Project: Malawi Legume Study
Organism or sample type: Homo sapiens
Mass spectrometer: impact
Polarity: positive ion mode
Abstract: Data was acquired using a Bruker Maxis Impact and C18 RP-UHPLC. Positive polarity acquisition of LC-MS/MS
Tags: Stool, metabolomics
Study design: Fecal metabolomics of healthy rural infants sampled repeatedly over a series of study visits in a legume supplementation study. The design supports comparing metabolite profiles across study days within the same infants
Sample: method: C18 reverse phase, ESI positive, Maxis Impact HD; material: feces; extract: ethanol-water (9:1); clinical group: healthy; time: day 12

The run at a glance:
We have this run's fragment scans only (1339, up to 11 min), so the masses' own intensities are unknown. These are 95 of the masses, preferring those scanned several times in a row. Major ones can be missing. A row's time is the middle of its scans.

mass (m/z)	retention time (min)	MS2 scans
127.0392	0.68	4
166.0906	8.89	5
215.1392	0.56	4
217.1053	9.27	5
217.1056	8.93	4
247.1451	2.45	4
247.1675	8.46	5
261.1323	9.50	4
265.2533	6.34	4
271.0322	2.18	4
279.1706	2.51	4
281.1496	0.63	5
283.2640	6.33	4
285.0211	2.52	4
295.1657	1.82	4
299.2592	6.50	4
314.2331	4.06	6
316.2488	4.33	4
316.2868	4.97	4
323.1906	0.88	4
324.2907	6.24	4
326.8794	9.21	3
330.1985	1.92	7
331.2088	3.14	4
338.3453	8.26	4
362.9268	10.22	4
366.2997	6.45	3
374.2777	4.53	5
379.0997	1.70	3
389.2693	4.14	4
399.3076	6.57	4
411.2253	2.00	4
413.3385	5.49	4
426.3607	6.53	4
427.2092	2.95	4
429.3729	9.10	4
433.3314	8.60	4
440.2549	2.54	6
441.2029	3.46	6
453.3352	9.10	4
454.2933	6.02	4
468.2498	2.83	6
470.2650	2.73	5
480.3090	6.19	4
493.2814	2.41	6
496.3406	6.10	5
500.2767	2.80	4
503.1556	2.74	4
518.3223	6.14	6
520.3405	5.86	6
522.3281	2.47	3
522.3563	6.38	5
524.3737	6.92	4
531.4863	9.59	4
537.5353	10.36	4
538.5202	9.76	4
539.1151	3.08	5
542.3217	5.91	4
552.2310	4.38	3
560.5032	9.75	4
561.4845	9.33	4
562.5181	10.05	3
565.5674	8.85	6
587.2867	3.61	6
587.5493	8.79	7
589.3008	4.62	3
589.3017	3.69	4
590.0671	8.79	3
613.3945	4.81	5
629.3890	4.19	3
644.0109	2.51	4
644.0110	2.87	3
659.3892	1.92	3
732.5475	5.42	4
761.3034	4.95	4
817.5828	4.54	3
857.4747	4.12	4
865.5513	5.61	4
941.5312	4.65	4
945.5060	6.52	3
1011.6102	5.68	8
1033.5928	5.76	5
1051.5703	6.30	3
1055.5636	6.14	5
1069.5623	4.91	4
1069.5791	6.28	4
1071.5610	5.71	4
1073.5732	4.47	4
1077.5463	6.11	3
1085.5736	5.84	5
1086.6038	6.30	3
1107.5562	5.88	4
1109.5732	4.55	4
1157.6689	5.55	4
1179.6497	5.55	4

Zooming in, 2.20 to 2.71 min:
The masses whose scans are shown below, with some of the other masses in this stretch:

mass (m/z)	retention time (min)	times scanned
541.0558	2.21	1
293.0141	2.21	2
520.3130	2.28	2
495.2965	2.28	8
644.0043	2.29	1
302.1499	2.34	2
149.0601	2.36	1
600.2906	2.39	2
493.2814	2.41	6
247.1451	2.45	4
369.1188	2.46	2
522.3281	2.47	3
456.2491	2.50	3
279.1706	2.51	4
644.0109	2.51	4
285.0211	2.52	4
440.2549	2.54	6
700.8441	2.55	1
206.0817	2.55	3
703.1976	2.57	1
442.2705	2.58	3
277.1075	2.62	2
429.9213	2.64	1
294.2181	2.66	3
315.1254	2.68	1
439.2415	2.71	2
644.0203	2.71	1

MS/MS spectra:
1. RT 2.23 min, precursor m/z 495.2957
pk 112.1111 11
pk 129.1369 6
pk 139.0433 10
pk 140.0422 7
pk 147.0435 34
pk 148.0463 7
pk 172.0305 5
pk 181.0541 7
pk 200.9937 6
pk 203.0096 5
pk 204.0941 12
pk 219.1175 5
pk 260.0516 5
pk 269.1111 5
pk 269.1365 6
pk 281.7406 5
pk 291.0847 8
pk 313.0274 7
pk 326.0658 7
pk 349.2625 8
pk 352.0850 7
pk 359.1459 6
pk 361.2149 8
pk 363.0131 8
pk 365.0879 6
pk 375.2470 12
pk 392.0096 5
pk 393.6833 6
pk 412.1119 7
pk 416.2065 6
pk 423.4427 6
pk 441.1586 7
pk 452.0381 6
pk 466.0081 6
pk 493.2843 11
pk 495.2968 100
Composition C28H39N4O4+; not identified further. This scan alone may not settle the call.

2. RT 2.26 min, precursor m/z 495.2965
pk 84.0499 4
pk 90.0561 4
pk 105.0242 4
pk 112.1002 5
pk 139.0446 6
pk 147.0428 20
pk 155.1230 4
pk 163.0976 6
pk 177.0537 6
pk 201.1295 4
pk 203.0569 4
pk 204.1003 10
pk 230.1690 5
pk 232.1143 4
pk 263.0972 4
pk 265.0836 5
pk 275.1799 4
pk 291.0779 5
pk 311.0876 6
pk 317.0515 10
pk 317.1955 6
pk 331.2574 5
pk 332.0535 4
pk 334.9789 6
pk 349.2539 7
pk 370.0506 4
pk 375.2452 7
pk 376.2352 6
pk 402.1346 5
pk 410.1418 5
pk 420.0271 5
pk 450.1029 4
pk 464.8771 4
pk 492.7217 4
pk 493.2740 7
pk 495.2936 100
Composition C28H39N4O4+; not identified further. This scan alone may not settle the call.

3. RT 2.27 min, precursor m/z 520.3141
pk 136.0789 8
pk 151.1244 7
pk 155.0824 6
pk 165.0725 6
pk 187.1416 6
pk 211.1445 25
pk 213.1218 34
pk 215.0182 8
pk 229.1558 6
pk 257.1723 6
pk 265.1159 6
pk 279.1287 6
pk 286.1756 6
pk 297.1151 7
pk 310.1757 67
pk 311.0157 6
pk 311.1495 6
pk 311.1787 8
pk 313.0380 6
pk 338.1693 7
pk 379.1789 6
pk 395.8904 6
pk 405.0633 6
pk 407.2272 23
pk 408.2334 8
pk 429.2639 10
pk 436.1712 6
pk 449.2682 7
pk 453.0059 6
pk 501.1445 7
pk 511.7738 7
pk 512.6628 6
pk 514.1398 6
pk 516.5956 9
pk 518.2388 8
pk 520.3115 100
Likely formula C26H41N5O6 ([M+H]+, ion C26H42N5O6+). This scan alone may not settle the call.
Annotated peaks:
155.0824 C7H11N2O2+
211.1445 C11H19N2O2+
229.1558 C11H21N2O3+
265.1159 C8H17N4O6+
279.1287 C9H19N4O6+
286.1756 C13H24N3O4+
310.1757 C15H24N3O4+
311.1495 C16H23O6+
338.1693 C16H24N3O5+ (C10H18N2O lost)
407.2272 C20H31N4O5+ (C6H11NO lost)
429.2639 C24H35N3O4+•
449.2682 C24H37N2O6+ (C2H5N3 lost)
520.3115 C26H42N5O6+ (precursor)
Ranked candidates for C26H41N5O6 [M+H]+:
CCC(C)C(N)C(=O)N1CCCC1C(=O)N1CCCC1C(=O)N1CCCC1C(=O)N1CCCC1C(=O)O (in silico): 11%
CC(C)CC(N)C(=O)N1CCCC1C(=O)N1CCCC1C(=O)N1CCCC1C(=O)N1CCCC1C(=O)O (in silico): 7%
none of these: 82%

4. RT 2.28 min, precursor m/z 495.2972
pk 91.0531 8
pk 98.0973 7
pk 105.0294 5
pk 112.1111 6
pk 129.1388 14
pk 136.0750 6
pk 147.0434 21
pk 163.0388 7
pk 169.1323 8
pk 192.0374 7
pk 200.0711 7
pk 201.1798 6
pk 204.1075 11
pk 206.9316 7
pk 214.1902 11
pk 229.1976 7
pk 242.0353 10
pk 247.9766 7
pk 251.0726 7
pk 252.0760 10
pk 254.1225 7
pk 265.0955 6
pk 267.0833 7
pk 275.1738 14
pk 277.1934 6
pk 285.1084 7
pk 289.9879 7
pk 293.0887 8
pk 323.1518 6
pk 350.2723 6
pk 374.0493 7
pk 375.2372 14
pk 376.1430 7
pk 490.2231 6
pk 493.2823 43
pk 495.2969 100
Likely formula C28H38N4O4 ([M+H]+, ion C28H39N4O4+). This scan alone may not settle the call.
Annotated peaks:
91.0531 C7H7+
98.0973 C6H12N+
105.0294 C2H5N2O3+
112.1111 C7H14N+
129.1388 C7H17N2+
136.0750 C8H10NO+
147.0434 C9H7O2+
163.0388 C9H7O3+
169.1323 C9H17N2O+
200.0711 C12H10NO2+
214.1902 C11H24N3O+
252.0760 C14H10N3O2+
265.0955 C16H13N2O2+
275.1738 C16H23N2O2+
277.1934 C21H25+
350.2723 C24H34N2+•
375.2372 C20H31N4O3+ (C8H8O lost)
495.2969 C28H39N4O4+ (precursor)
Ranked candidates for C28H38N4O4 [M+H]+:
O=C1CC(c2ccc(O)cc2)NCCCNCCCCN(C(=O)C=Cc2ccc(O)cc2)CCCN1: 8%
O=C1CC2NCCCNCCCCN(CCCN1)C(=O)CCc1ccc(O)c(c1)Oc1ccc2cc1 (in silico): 8%
none of these: 84%

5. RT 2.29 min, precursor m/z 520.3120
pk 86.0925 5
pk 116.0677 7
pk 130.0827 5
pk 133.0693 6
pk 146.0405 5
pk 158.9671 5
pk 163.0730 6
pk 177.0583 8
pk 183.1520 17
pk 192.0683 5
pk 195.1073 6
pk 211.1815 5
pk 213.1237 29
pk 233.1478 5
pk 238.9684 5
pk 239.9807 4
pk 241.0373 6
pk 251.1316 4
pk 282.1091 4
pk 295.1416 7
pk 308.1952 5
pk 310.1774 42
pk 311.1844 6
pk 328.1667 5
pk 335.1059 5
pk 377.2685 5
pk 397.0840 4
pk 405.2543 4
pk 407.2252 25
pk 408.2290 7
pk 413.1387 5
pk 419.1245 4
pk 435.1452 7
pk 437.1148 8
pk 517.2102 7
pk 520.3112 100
Likely formula C26H41N5O6 ([M+H]+, ion C26H42N5O6+). This scan alone may not settle the call.
Annotated peaks:
163.0730 C8H9N3O+•
177.0583 C13H7N+•
192.0683 C13H8N2+•
195.1073 C5H15N4O4+
211.1815 C12H23N2O+
213.1237 C10H17N2O3+
282.1091 C12H16N3O5+
328.1667 C18H22N3O3+ (C8H20N2O3 lost)
520.3112 C26H42N5O6+ (precursor)
Ranked candidates for C26H41N5O6 [M+H]+:
CCC(C)C(N)C(=O)N1CCCC1C(=O)N1CCCC1C(=O)N1CCCC1C(=O)N1CCCC1C(=O)O (in silico): 11%
CC(C)CC(N)C(=O)N1CCCC1C(=O)N1CCCC1C(=O)N1CCCC1C(=O)N1CCCC1C(=O)O (in silico): 7%
none of these: 82%

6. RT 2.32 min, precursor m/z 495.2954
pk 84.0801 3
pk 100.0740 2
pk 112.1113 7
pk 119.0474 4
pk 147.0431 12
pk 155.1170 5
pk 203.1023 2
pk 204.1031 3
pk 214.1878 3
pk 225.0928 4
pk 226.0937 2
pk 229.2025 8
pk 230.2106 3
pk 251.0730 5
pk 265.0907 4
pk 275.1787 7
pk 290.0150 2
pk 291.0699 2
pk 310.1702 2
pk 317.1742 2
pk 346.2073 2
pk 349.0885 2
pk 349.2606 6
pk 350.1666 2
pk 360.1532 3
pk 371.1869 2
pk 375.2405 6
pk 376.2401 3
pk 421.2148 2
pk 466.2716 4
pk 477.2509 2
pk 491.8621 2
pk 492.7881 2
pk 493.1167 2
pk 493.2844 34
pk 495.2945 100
Likely formula C28H38N4O4 ([M+H]+, ion C28H39N4O4+). This scan alone may not settle the call.
Annotated peaks:
84.0801 C5H10N+
112.1113 C7H14N+
119.0474 C6H5N3+•
147.0431 C9H7O2+
155.1170 C8H15N2O+
203.1023 C8H15N2O4+
204.1031 C12H14NO2+
225.0928 C15H13O2+
229.2025 C11H25N4O+
230.2106 C13H28NO2+
275.1787 C21H23+
349.2606 C19H33N4O2+ (C9H6O2 lost)
376.2401 C24H30N3O+ (C4H9NO3 lost)
421.2148 C25H29N2O4+ (C3H10N2 lost)
466.2716 C27H36N3O4+ (CH3N lost)
495.2945 C28H39N4O4+ (precursor)

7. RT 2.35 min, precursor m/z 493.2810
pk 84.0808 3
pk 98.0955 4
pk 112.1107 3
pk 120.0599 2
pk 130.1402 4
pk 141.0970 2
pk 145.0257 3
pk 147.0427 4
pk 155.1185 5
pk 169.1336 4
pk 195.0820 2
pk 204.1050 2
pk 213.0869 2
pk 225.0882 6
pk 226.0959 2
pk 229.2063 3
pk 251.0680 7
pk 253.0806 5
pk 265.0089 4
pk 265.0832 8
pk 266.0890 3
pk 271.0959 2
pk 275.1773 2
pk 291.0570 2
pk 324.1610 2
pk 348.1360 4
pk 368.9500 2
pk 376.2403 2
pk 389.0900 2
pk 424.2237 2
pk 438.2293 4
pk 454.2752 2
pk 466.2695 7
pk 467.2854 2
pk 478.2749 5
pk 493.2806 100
Likely formula C28H36N4O4 ([M+H]+, ion C28H37N4O4+). This scan alone may not settle the call.
Annotated peaks:
84.0808 C5H10N+
98.0955 C6H12N+
145.0257 C4H5N2O4+
147.0427 C7H5N3O+•
155.1185 C8H15N2O+
169.1336 C9H17N2O+
213.0869 C9H13N2O4+
225.0882 C10H13N2O4+
226.0959 C13H12N3O+
251.0680 C14H9N3O2+•
265.0832 C15H11N3O2+•
324.1610 C20H22NO3+ (C8H15N3O lost)
348.1360 C20H18N3O3+ (C8H19NO lost)
376.2403 C24H30N3O+ (C4H7NO3 lost)
424.2237 C24H30N3O4+ (C4H7N lost)
438.2293 C24H30N4O4+•
466.2695 C27H36N3O4+ (HCN lost)
493.2806 C28H37N4O4+ (precursor)
Ranked candidates for C28H36N4O4 [M+H]+:
O=C1C2c3cc(ccc3OC2c2ccc(O)cc2)C2CC(O)=NCCCN1CCCCNCCCN2: 30%
O=C1CC2NCCCNCCCCN(CCCN1)C(=O)C1c3c(cccc32)OC1c1ccc(O)cc1: 9%
O=C1CC2NCCCNCCCCN(CCCN1)C(=O)C=Cc1ccc(O)c(c1)Oc1ccc2cc1: 4%
none of these: 57%

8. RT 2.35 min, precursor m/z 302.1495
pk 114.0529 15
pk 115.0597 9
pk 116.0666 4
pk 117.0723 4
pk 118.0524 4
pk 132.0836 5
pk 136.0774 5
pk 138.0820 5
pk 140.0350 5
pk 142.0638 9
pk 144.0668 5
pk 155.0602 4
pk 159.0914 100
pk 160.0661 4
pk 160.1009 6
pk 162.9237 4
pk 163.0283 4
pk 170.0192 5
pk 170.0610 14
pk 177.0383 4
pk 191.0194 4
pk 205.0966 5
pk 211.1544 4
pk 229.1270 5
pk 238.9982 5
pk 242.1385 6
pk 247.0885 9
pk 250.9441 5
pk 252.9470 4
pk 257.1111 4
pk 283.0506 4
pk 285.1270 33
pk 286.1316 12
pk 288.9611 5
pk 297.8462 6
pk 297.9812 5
Likely trp-pro, NC(Cc1c[nH]c2ccccc12)C(=O)N1CCCC1C(=O)O or a close isomer (C16H19N3O3, [M+H]+).
Annotated peaks:
140.0350 C6H6NO3+ (C10H14N2 lost)
144.0668 C6H10NO3+ (C10H10N2 lost)
159.0914 C10H11N2+ (C6H9NO3 lost)
170.0610 C11H8NO+ (C5H12N2O2 lost)
205.0966 C11H13N2O2+ (C5H7NO lost)
Ranked candidates for C16H19N3O3 [M+H]+:
trp-pro, NC(Cc1c[nH]c2ccccc12)C(=O)N1CCCC1C(=O)O: 45%
NC(Cc1cc2ccccc2[nH]1)C(=O)N1CCCC1C(=O)O: 4%
none of these: 51%

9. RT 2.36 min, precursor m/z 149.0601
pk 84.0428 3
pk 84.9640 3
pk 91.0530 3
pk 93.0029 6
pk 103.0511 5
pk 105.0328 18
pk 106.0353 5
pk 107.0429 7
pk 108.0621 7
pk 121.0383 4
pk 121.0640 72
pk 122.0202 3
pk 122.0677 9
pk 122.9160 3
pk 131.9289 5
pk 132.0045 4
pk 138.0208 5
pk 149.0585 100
Likely formula C9H8O2 ([M+H]+, ion C9H9O2+).
Annotated peaks:
91.0530 C7H7+ (C2H2O2 lost)
105.0328 C7H5O+ (C2H4O lost)
121.0640 C8H9O+ (CO lost)
149.0585 C9H9O2+ (precursor)

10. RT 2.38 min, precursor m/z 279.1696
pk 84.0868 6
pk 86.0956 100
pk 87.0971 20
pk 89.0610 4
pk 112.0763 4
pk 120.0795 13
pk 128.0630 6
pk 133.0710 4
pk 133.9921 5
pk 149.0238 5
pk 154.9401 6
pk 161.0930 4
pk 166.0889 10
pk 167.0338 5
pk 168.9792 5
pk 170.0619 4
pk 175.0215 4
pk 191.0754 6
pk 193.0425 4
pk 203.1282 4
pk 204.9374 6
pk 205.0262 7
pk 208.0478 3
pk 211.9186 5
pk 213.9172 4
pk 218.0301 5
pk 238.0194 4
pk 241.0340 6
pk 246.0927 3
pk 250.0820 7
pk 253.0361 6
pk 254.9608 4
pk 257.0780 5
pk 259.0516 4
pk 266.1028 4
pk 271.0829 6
Likely formula C15H22N2O3 ([M+H]+, ion C15H23N2O3+).
Annotated peaks:
86.0956 C5H12N+ (C10H11NO3 lost)
112.0763 C6H10NO+ (C9H13NO2 lost)
120.0795 C8H10N+ (C7H13NO3 lost)
149.0238 C8H5O3+ (C7H18N2 lost)

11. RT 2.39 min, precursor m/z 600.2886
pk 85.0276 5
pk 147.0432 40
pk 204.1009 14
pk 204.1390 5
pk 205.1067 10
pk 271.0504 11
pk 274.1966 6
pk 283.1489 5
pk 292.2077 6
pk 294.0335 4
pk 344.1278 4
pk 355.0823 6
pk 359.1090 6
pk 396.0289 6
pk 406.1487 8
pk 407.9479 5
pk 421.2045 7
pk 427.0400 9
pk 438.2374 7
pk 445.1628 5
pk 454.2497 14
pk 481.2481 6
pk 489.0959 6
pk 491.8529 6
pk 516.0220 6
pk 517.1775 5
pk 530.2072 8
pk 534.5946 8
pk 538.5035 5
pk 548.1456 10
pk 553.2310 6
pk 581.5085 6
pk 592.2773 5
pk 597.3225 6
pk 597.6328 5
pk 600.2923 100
Tentative composition C31H42N3O9+. This scan alone may not settle the call.
Annotated peaks:
85.0276 C4H5O2+
147.0432 C9H7O2+
204.1009 C12H14NO2+
204.1390 C13H18NO+
205.1067 C9H17O5+
292.2077 C21H26N+
344.1278 C19H20O6+•
355.0823 C19H15O7+
359.1090 C14H19N2O9+
406.1487 C20H24NO8+ (C11H18N2O lost)
438.2374 C25H32N3O4+ (C6H10O5 lost)
445.1628 C22H25N2O8+ (C9H17NO lost)
454.2497 C29H32N3O2+
481.2481 C28H35NO6+•
553.2310 C30H35NO9+•
600.2923 C31H42N3O9+ (precursor)

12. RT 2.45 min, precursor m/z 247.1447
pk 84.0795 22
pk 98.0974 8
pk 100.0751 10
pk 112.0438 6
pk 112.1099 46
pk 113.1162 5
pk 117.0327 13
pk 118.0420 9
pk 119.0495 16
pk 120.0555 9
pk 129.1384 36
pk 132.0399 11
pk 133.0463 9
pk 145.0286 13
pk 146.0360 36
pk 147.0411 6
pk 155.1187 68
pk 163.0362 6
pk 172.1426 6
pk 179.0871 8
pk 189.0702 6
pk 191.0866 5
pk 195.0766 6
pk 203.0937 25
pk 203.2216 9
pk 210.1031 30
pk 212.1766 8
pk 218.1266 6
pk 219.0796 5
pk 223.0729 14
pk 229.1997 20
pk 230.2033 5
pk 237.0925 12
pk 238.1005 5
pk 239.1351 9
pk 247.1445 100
Tentative composition C14H19N2O2+. This scan alone may not settle the call.

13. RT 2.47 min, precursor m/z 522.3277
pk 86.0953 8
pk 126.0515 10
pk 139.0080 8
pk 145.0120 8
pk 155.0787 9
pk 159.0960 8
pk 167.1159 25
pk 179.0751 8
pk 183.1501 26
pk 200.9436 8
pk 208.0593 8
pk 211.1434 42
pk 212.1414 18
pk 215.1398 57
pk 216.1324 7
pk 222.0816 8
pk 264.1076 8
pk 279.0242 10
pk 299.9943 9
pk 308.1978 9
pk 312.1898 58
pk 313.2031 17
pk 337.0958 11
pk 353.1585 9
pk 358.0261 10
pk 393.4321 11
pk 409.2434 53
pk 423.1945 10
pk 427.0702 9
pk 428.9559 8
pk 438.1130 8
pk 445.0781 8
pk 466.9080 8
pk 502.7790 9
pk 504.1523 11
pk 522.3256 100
Likely formula C26H43N5O6 ([M+H]+, ion C26H44N5O6+). This scan alone may not settle the call.
Annotated peaks:
86.0953 C5H12N+
167.1159 C7H13N5+•
183.1501 C10H19N2O+
211.1434 C11H19N2O2+
215.1398 C10H19N2O3+
222.0816 C5H12N5O5+
264.1076 C11H14N5O3+
308.1978 C16H26N3O3+
353.1585 C16H23N3O6+•
409.2434 C20H33N4O5+ (C6H11NO lost)
522.3256 C26H44N5O6+ (precursor)
Ranked candidates for C26H43N5O6 [M+H]+:
CCC(C)C(N)C(=O)N1CCCC1C(=O)N1CCCC1C(=O)N1CCCC1C(=O)NC(C(=O)O)C(C)C (in silico): 8%
CC(C)CC(N)C(=O)N1CCCC1C(=O)N1CCCC1C(=O)N1CCCC1C(=O)NC(C(=O)O)C(C)C (in silico): 7%
none of these: 85%

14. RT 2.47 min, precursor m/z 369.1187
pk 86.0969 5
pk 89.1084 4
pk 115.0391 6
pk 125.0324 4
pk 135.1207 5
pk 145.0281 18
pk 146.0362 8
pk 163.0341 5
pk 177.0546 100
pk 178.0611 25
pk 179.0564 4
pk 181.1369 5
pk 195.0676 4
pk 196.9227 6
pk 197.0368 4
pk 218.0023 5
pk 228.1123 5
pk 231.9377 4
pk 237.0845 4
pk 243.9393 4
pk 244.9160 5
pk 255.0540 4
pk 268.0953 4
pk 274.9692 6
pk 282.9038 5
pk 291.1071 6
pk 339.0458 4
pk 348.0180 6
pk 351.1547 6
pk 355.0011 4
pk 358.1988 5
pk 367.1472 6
[M+H]+ of C17H20O9; best candidate, uncertain: 3-O-Feruloylquinic acid, COc1cc(C=CC(=O)OC2CC(O)(C(=O)O)CC(O)C2O)ccc1O.
Annotated peaks:
115.0391 C5H7O3+
145.0281 C9H5O2+
177.0546 C10H9O3+ (C7H12O6 lost)
178.0611 C10H10O3+•
Ranked candidates for C17H20O9 [M+H]+:
3-O-Feruloylquinic acid, COc1cc(C=CC(=O)OC2CC(O)(C(=O)O)CC(O)C2O)ccc1O: 56%
COc1ccc(C=CC(=O)OC2CC(O)(C(=O)O)CC(O)C2O)cc1O: 4%
none of these: 40%

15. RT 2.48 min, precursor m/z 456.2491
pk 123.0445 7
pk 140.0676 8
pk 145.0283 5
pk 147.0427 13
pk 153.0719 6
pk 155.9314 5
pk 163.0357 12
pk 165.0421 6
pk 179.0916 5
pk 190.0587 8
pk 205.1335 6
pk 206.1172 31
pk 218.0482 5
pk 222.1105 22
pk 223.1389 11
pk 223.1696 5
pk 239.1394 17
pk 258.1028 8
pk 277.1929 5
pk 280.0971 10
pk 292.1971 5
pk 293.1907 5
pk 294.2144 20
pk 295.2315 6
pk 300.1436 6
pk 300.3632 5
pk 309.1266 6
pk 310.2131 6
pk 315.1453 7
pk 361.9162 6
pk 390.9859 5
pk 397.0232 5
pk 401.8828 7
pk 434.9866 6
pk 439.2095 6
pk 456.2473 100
Likely formula C25H33N3O5 ([M+H]+, ion C25H34N3O5+). This scan alone may not settle the call.
Annotated peaks:
123.0445 C7H7O2+
145.0283 C9H5O2+
147.0427 C7H5N3O+•
163.0357 C4H7N2O5+
165.0421 C8H7NO3+•
179.0916 C7H15O5+
205.1335 C12H17N2O+
206.1172 C12H16NO2+
223.1696 C14H23O2+
239.1394 C12H19N2O3+
280.0971 C17H14NO3+ (C8H20N2O2 lost)
293.1907 C21H25O+ (C4H9N3O4 lost)
295.2315 C21H29N+•
309.1266 C23H17O+
310.2131 C16H28N3O3+ (C9H6O2 lost)
315.1453 C18H21NO4+•
456.2473 C25H34N3O5+ (precursor)
Ranked candidates for C25H33N3O5 [M+H]+:
NCCCNCCCCN(C(=O)C=Cc1ccc(O)cc1)C(=O)CCc1ccc(O)c(O)c1: 5%
O=C(C=Cc1ccc(O)c(O)c1)NCCCCNCCCNC(=O)CCc1ccc(O)cc1 (in silico): 5%
O=C(C=Cc1ccc(O)c(O)c1)NCCCNCCCCNC(=O)CCc1ccc(O)cc1 (in silico): 4%
none of these: 86%

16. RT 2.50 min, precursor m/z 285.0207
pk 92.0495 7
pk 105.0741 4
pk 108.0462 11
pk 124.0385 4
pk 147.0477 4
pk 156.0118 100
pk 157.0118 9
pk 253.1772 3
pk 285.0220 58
[M+H]+ of C10H9ClN4O2S; best candidate, uncertain: Sulfachloropyridazine, Nc1ccc(S(=O)(=O)Nc2ccc(Cl)nn2)cc1. Class: Benzene and substituted derivatives. This scan alone may not settle the call.
Annotated peaks:
92.0495 C6H6N+ (C4H4ClN3O2S lost)
124.0385 C6H6NO2+ (C4H4ClN3S lost)
156.0118 C6H6NO2S+ (C4H4ClN3 lost)
285.0220 C10H10ClN4O2S+ (precursor)
Ranked candidates for C10H9ClN4O2S [M+H]+:
Sulfachloropyridazine, Nc1ccc(S(=O)(=O)Nc2ccc(Cl)nn2)cc1: 54%
Sulfaclozine, Nc1ccc(S(=O)(=O)Nc2cncc(Cl)n2)cc1: 28%
sulfachlorpyrazine, Nc1ccc(S(=O)(=O)Nc2cnc(Cl)cn2)cc1: 3%
none of these: 15%

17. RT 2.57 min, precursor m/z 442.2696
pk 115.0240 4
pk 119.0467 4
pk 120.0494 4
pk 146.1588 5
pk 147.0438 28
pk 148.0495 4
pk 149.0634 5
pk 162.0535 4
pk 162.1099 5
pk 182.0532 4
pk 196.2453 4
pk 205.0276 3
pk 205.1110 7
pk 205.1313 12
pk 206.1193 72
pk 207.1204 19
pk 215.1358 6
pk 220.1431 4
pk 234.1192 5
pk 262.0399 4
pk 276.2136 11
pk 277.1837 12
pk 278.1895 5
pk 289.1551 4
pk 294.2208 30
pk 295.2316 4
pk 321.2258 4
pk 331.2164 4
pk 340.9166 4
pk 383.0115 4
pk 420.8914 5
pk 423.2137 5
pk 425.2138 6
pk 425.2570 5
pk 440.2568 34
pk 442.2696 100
Tentative composition C25H36N3O4+. This scan alone may not settle the call.

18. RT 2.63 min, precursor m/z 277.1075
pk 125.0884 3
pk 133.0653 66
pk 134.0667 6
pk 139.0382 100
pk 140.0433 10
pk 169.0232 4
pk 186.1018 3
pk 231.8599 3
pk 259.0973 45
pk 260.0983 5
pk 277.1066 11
Likely formula C15H16O5 ([M+H]+, ion C15H17O5+). This scan alone may not settle the call.
Annotated peaks:
133.0653 C9H9O+ (C6H8O4 lost)
139.0382 C7H7O3+ (C8H10O2 lost)
259.0973 C15H15O4+ (H2O lost)
277.1066 C15H17O5+ (precursor)

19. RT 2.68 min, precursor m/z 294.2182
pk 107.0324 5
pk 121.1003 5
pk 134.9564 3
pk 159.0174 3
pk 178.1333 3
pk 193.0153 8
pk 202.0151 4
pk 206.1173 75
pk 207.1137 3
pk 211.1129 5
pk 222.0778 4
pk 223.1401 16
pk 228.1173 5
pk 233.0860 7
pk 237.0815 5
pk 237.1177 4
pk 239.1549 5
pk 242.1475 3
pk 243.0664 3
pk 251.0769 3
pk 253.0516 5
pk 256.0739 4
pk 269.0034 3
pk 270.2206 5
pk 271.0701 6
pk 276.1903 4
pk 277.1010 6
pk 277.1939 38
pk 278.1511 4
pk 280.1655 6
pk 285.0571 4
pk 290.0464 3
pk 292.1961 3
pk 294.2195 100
Likely formula C16H27N3O2 ([M+H]+, ion C16H28N3O2+).
Annotated peaks:
121.1003 C9H13+ (C7H15N3O2 lost)
178.1333 C10H16N3+ (C6H12O2 lost)
206.1173 C12H16NO2+ (C4H12N2 lost)
207.1137 C11H15N2O2+ (C5H13N lost)
294.2195 C16H28N3O2+ (precursor)
Ranked candidates for C16H27N3O2 [M+H]+:
Cc1ccc(OCC(=O)NCCCNCCCCN)cc1 (in silico): 9%
COc1cccc(CC(=O)NCCCNCCCCN)c1 (in silico): 4%
Cc1ccccc1OCC(=O)NCCCNCCCCN (in silico): 4%
none of these: 83%

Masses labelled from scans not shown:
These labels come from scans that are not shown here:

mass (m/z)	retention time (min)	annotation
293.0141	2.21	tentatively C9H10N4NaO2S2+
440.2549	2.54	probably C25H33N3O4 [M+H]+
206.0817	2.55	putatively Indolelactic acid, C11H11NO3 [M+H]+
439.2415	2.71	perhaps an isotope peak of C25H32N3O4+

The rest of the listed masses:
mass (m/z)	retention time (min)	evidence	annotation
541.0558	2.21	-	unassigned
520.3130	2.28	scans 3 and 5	probably C26H41N5O6 [M+H]+
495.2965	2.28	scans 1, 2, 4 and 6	probably C28H38N4O4 [M+H]+
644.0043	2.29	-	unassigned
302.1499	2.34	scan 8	likely trp-pro or an isomer, C16H19N3O3 [M+H]+
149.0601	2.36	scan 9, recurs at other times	probably C9H8O2 [M+H]+ (perhaps background, or a peak's tail)
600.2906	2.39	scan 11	tentatively C31H42N3O9+
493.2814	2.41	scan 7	probably C28H36N4O4 [M+H]+
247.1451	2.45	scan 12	tentatively C14H19N2O2+
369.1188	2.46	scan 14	tentatively 3-O-Feruloylquinic acid, C17H20O9 [M+H]+
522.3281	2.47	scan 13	probably C26H43N5O6 [M+H]+
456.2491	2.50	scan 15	probably C25H33N3O5 [M+H]+
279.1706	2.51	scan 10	probably C15H22N2O3 [M+H]+
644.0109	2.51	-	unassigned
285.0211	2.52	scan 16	tentatively Sulfachloropyridazine, C10H9ClN4O2S [M+H]+, often an added standard
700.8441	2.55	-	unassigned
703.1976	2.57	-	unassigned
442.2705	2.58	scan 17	tentatively C25H36N3O4+
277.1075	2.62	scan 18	probably C15H16O5 [M+H]+
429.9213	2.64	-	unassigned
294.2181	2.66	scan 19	probably C16H27N3O2 [M+H]+
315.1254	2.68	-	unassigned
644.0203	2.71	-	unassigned